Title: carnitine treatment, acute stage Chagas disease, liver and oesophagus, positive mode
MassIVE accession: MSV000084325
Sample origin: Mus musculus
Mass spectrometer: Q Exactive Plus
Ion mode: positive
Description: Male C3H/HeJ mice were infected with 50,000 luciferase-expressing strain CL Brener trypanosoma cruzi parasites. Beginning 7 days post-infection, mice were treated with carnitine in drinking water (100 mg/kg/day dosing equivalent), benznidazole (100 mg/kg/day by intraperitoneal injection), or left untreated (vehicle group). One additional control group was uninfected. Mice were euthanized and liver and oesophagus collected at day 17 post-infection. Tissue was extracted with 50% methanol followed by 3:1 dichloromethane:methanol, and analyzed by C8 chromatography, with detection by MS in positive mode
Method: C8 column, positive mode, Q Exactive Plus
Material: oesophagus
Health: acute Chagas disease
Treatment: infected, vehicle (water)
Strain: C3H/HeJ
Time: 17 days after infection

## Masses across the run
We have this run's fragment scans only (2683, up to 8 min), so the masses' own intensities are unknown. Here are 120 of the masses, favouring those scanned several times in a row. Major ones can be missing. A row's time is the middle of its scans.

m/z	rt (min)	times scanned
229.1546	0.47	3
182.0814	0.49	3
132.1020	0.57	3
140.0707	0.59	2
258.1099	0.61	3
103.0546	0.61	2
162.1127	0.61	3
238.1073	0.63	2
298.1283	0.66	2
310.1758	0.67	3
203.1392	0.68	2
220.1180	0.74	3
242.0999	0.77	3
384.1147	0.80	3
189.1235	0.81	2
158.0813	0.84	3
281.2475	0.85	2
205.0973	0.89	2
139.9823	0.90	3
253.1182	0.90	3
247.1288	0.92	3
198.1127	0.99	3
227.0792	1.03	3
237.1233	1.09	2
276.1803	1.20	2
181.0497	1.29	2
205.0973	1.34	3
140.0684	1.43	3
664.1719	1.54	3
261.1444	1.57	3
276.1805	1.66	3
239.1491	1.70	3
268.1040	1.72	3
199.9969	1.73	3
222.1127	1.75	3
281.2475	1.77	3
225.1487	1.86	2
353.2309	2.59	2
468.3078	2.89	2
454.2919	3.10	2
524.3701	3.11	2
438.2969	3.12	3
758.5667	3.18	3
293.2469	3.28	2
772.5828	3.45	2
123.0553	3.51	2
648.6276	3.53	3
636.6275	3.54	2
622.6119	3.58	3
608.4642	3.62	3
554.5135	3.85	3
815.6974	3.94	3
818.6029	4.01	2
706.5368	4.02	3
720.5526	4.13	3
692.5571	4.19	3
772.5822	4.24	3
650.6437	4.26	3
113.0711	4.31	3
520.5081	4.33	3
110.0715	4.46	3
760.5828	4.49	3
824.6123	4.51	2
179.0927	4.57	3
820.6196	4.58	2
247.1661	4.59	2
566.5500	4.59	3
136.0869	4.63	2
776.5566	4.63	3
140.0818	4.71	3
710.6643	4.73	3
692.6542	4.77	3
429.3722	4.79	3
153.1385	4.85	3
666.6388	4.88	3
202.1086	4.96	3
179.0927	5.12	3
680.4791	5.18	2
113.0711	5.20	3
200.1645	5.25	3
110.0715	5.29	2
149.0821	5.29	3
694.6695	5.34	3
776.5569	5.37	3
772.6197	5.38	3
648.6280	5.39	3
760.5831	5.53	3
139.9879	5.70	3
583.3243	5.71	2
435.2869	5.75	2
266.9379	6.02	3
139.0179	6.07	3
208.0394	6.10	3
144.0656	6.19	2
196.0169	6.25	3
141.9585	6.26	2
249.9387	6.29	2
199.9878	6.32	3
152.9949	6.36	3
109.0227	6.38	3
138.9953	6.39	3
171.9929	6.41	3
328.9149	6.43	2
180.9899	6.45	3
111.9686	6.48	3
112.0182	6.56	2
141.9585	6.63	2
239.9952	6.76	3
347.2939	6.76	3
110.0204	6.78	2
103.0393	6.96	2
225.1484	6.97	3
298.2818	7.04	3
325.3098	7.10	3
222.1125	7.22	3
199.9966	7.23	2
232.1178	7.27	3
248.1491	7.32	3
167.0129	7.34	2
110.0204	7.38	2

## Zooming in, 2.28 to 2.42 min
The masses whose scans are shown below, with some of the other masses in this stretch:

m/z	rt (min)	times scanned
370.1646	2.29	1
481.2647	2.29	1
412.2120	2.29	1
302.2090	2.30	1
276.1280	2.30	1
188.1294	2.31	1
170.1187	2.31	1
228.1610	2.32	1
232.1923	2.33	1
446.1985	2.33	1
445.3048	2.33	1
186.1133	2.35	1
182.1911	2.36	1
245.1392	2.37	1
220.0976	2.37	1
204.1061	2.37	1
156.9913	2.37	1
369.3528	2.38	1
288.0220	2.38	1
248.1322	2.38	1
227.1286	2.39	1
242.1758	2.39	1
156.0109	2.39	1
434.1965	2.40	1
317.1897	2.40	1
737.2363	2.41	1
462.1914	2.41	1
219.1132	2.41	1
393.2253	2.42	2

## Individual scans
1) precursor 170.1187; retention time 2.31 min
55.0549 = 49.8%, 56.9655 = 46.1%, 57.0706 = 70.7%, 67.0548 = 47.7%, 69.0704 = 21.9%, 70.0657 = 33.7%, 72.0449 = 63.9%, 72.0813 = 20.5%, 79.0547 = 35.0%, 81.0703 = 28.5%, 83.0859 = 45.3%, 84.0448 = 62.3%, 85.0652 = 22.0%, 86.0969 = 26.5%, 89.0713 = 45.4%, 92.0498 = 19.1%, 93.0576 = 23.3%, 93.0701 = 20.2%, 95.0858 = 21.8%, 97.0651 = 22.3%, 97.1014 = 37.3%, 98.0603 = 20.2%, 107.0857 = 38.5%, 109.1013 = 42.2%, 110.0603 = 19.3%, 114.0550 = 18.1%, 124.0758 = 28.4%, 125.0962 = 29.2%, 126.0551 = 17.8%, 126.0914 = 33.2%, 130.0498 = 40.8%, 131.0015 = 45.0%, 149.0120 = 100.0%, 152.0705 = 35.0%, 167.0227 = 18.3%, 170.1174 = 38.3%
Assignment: Losses from the precursor: C3H9NO2 to 79.0547. Peaks explained: 84.0448 C4H6NO+, 83.0859 C6H11+, 72.0449 C3H6NO+, 67.0548 C5H7+, 57.0706 C4H9+, 55.0549 C4H7+. Best ion formula, uncertain: C9H16NO2+.

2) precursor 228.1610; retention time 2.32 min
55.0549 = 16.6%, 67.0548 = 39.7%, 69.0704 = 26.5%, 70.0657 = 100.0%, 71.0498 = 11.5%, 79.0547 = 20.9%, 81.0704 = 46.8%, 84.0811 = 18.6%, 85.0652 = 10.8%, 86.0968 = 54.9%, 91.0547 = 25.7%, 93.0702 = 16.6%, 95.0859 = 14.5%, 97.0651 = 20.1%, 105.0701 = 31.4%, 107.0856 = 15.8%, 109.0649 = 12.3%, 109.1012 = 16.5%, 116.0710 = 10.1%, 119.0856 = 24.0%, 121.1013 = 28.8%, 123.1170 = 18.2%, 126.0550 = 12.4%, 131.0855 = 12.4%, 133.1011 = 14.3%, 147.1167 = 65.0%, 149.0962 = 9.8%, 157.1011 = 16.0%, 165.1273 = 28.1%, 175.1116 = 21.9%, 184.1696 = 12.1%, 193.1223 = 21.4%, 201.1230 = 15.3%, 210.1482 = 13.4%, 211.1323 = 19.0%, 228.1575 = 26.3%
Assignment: By mass alone: 121.1013 C9H13+, 86.0968 C5H12N+, 81.0704 C6H9+, 70.0657 C4H8N+, 67.0548 C5H7+. Often a marker: 86.0968 (leucine or isoleucine immonium), 70.0657 (proline immonium); isomers are possible.

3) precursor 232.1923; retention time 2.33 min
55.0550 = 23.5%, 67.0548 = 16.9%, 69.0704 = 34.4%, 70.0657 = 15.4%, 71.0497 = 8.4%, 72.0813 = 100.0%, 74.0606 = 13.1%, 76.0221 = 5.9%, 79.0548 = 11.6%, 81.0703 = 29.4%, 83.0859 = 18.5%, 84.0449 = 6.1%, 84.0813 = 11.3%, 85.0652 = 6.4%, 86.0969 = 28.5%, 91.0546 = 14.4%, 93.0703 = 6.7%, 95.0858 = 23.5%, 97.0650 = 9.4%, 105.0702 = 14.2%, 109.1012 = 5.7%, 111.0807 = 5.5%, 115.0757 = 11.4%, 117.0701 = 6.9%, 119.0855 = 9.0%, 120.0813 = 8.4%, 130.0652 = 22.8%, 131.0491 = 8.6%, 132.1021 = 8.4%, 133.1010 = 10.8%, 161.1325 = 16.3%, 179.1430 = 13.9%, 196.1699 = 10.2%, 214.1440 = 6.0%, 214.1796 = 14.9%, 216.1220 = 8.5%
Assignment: By mass alone: 86.0969 C5H12N+, 83.0859 C6H11+, 72.0813 C4H10N+, 69.0704 C5H9+, 55.0550 C4H7+. Often a marker: 86.0969 (leucine or isoleucine immonium); isomers are possible.

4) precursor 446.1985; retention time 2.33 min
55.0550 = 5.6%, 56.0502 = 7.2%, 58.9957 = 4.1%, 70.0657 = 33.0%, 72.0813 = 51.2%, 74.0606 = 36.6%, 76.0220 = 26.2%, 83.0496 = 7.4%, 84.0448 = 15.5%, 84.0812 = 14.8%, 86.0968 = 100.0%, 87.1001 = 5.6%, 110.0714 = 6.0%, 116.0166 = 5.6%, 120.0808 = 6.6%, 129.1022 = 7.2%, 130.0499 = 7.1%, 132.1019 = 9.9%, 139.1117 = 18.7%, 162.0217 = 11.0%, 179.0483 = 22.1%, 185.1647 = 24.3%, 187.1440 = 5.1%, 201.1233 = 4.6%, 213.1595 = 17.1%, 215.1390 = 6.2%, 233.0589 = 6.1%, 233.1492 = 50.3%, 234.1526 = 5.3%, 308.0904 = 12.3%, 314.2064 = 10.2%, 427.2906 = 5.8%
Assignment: By mass alone: 86.0968 C5H12N+, 84.0448 C4H6NO+, 74.0606 C3H8NO+, 72.0813 C4H10N+, 70.0657 C4H8N+. Often a marker: 86.0968 (leucine or isoleucine immonium), 84.0448 (glutamate or glutamine fragment), 70.0657 (proline immonium); isomers are possible.

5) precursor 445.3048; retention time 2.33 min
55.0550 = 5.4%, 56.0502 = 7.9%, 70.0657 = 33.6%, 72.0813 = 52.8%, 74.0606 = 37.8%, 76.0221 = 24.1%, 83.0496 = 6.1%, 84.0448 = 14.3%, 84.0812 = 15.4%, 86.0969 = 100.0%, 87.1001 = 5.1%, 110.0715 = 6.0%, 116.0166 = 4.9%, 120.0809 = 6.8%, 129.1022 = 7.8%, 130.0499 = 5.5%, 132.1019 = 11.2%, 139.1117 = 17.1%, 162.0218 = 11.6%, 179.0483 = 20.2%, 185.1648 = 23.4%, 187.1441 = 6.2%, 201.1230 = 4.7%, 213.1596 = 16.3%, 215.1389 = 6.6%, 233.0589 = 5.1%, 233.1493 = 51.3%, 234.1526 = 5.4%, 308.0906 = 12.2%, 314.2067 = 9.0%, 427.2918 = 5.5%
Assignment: By mass alone: 86.0969 C5H12N+, 84.0812 C5H10N+, 74.0606 C3H8NO+, 72.0813 C4H10N+, 70.0657 C4H8N+. Often a marker: 86.0969 (leucine or isoleucine immonium), 84.0812 (lysine or pipecolate immonium), 70.0657 (proline immonium); isomers are possible. Tentative formulas, best first: C26H41N2O4+, score 0.77. Top candidate: [M+H]+ of C26H40N2O4.

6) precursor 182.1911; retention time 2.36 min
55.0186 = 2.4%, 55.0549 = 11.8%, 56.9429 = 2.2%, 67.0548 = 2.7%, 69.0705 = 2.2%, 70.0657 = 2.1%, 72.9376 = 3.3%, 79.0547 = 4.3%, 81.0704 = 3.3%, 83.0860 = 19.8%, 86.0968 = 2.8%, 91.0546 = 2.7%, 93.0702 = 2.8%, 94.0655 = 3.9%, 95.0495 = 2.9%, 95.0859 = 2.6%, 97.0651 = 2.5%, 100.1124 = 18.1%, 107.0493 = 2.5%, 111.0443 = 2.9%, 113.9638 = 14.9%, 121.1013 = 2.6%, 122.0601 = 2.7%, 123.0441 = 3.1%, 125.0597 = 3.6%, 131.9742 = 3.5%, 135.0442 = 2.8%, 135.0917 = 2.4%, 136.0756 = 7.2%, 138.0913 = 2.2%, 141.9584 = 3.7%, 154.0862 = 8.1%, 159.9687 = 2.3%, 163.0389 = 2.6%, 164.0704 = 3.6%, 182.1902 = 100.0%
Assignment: Fragment formulas: 100.1124 C6H14N+, 83.0860 C6H11+, 79.0547 C6H7+, 55.0549 C4H7+. Composition C12H24N+; not identified further.

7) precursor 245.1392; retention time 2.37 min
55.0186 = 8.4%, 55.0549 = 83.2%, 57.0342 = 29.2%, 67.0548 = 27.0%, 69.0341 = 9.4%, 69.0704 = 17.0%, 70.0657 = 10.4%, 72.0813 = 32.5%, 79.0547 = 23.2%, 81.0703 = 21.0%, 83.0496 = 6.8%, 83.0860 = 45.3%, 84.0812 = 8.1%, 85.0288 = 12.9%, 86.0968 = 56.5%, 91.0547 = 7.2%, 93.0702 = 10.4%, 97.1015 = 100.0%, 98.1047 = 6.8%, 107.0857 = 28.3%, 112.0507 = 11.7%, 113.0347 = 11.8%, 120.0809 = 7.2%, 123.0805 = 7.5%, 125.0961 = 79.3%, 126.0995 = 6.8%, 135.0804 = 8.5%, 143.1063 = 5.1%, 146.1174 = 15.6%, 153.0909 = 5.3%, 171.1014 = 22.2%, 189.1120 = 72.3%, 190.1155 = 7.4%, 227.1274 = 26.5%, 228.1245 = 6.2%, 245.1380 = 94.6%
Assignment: Losses from the precursor: C6H10O5 to 83.0860. By mass alone: 97.1015 C7H13+, 86.0968 C5H12N+, 83.0860 C6H11+, 72.0813 C4H10N+, 55.0549 C4H7+. Often a marker: 86.0968 (leucine or isoleucine immonium); isomers are possible. Tentative formulas, best first: C13H17N4O+, score 0.43.

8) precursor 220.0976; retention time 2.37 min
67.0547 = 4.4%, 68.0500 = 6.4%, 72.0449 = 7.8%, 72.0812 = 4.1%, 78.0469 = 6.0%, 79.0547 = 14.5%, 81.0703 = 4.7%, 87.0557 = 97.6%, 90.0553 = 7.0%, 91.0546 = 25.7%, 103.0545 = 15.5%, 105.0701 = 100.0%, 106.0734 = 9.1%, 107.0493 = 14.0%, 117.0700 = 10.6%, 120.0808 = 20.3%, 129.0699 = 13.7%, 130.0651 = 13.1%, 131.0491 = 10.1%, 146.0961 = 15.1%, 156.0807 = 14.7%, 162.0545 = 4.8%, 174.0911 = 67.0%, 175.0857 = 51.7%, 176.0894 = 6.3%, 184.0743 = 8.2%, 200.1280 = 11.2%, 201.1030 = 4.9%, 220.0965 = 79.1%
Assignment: Losses from the precursor: C5H7NO3 to 91.0546. Best ion formula, uncertain: C12H14NO3+.

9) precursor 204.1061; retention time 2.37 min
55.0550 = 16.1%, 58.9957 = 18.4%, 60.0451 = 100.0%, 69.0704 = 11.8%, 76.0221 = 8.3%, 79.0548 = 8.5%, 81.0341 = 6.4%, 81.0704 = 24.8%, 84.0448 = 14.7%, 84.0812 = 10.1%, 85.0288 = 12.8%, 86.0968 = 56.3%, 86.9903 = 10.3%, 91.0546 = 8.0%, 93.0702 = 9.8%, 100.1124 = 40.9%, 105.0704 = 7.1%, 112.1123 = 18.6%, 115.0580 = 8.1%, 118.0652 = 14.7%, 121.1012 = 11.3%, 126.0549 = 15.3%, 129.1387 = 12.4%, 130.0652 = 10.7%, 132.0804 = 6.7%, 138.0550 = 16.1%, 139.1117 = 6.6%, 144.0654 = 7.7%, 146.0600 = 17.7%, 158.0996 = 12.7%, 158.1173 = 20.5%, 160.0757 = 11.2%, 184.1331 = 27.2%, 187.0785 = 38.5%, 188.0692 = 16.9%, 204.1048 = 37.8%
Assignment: Likely formula C9H17NO2S ([M+H]+, ion C9H18NO2S+). Likely class: Carboxylic acids and derivatives. A better scan would help confirm this.
Possible structures for C9H17NO2S [M+H]+ (probability):
- 0.33 2-pentyl-1,3-thiazolidine-4-carboxylic acid, CCCCCC1NC(C(=O)O)CS1
- 0.05 2-pentan-2-yl-1,3-thiazolidine-4-carboxylic acid, CCCC(C)C1NC(C(=O)O)CS1
- 0.62 not listed

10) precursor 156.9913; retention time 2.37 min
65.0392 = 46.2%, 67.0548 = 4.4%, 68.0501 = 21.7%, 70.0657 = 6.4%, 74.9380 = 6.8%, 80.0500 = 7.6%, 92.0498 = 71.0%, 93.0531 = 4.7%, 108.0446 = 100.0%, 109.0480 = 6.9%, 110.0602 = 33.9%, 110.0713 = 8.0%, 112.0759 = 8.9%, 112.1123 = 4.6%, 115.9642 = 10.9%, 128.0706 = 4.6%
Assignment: No confident match or formula.

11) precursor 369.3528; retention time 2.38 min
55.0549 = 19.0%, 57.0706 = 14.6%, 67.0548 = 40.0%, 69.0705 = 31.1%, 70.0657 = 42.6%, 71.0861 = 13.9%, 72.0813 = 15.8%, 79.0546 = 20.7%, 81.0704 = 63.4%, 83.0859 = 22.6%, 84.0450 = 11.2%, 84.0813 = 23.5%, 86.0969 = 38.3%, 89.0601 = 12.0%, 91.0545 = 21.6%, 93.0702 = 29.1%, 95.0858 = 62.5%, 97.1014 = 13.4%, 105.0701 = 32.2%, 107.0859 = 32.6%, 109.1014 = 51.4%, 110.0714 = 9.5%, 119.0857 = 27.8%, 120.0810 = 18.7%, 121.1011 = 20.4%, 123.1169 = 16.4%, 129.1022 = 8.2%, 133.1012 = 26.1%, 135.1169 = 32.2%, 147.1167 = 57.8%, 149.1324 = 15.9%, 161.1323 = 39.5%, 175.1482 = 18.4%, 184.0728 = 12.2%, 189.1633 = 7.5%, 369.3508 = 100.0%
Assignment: By mass alone: 147.1167 C11H15+, 109.1014 C8H13+, 95.0858 C7H11+, 81.0704 C6H9+, 70.0657 C4H8N+. Often a marker: 70.0657 (proline immonium); isomers are possible.

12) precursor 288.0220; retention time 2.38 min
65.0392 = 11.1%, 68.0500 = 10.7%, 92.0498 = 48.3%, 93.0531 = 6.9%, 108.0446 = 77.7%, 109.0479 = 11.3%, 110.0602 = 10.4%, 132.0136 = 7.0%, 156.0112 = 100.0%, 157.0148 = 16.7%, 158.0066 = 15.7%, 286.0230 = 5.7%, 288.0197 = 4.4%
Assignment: By mass alone: 108.0446 C6H6NO+, 68.0500 C4H6N+, 65.0392 C5H5+.

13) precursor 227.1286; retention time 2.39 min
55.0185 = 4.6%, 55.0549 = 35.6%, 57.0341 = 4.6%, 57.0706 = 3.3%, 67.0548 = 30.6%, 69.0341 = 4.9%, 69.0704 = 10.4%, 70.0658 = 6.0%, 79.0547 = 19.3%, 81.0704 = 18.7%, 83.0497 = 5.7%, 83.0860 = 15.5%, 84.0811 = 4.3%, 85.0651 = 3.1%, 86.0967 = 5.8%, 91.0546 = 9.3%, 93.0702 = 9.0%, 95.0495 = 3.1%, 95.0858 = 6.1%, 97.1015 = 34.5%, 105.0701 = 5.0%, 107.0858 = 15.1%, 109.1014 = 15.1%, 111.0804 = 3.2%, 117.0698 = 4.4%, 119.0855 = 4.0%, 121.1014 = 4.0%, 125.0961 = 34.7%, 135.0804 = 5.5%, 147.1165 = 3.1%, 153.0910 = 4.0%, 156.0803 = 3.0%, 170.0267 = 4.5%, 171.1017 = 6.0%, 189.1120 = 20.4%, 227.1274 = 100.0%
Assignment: Losses from the precursor: C5H8O4 to 95.0858, C6H10O4 to 81.0704. By mass alone: 97.1015 C7H13+, 81.0704 C6H9+, 79.0547 C6H7+, 67.0548 C5H7+, 55.0549 C4H7+.

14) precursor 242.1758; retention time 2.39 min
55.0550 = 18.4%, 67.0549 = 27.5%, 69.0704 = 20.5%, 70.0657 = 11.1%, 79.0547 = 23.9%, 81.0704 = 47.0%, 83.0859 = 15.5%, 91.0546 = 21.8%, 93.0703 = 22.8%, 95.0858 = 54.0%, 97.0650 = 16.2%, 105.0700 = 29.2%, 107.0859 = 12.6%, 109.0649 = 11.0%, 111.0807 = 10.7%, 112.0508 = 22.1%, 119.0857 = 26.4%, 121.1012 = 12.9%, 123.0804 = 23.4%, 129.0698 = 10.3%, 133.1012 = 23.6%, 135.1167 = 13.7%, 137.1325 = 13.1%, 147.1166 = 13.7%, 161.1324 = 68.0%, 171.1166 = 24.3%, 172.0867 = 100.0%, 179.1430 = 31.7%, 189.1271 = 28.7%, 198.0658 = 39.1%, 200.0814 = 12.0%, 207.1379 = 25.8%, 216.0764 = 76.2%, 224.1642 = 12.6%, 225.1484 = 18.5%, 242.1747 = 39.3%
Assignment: Best ion formula, uncertain: C13H24NO3+. A better scan would help confirm this.

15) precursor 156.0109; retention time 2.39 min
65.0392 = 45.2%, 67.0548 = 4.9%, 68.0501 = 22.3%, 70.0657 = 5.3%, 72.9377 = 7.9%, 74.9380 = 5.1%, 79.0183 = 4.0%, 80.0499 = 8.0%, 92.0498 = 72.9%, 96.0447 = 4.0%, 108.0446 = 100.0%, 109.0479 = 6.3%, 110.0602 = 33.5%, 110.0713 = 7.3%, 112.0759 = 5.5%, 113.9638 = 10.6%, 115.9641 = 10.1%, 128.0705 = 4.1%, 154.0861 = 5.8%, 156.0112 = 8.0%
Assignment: Losses from the precursor: C3H6 to 113.9638. [M+H-H2O]+ of C6H7NO3S, probably Sulfanilic acid, Nc1ccc(S(=O)(=O)O)cc1.
Possible structures for C6H7NO3S [M+H-H2O]+ (probability):
- 0.78 Sulfanilic acid, Nc1ccc(S(=O)(=O)O)cc1
- 0.07 6-iminocyclohexa-1,4-diene-1-sulfonic acid, N=C1C=CCC=C1S(=O)(=O)O
- 0.04 1H-azepine-3-sulfonic acid, O=S(=O)(O)C1=CNC=CC=C1
- 0.11 not listed

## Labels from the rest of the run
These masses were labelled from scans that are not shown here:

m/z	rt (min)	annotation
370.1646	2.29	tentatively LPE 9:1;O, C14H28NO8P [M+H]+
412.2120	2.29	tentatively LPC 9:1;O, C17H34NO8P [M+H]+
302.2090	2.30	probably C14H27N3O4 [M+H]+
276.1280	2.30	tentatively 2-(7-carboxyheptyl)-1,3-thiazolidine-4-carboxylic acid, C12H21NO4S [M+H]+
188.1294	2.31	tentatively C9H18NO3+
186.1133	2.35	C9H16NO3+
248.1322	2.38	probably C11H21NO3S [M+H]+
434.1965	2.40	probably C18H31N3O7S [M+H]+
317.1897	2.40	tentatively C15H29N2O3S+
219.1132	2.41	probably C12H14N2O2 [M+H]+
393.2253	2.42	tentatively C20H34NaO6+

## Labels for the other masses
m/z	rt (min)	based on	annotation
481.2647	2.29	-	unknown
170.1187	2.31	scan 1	tentatively C9H16NO2+
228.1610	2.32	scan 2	unknown
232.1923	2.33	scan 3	unknown
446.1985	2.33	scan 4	unknown
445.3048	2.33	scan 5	unknown
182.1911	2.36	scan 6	probably C12H24N+
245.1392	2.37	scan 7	unknown
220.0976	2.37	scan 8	tentatively C12H14NO3+
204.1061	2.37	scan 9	probably C9H17NO2S [M+H]+
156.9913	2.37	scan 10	unknown
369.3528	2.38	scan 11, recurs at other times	unknown (perhaps background, or a peak's tail)
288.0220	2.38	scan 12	unknown
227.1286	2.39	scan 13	unknown
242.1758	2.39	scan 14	tentatively C13H24NO3+
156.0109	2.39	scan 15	likely Sulfanilic acid, C6H7NO3S [M+H-H2O]+, usually a lab contaminant
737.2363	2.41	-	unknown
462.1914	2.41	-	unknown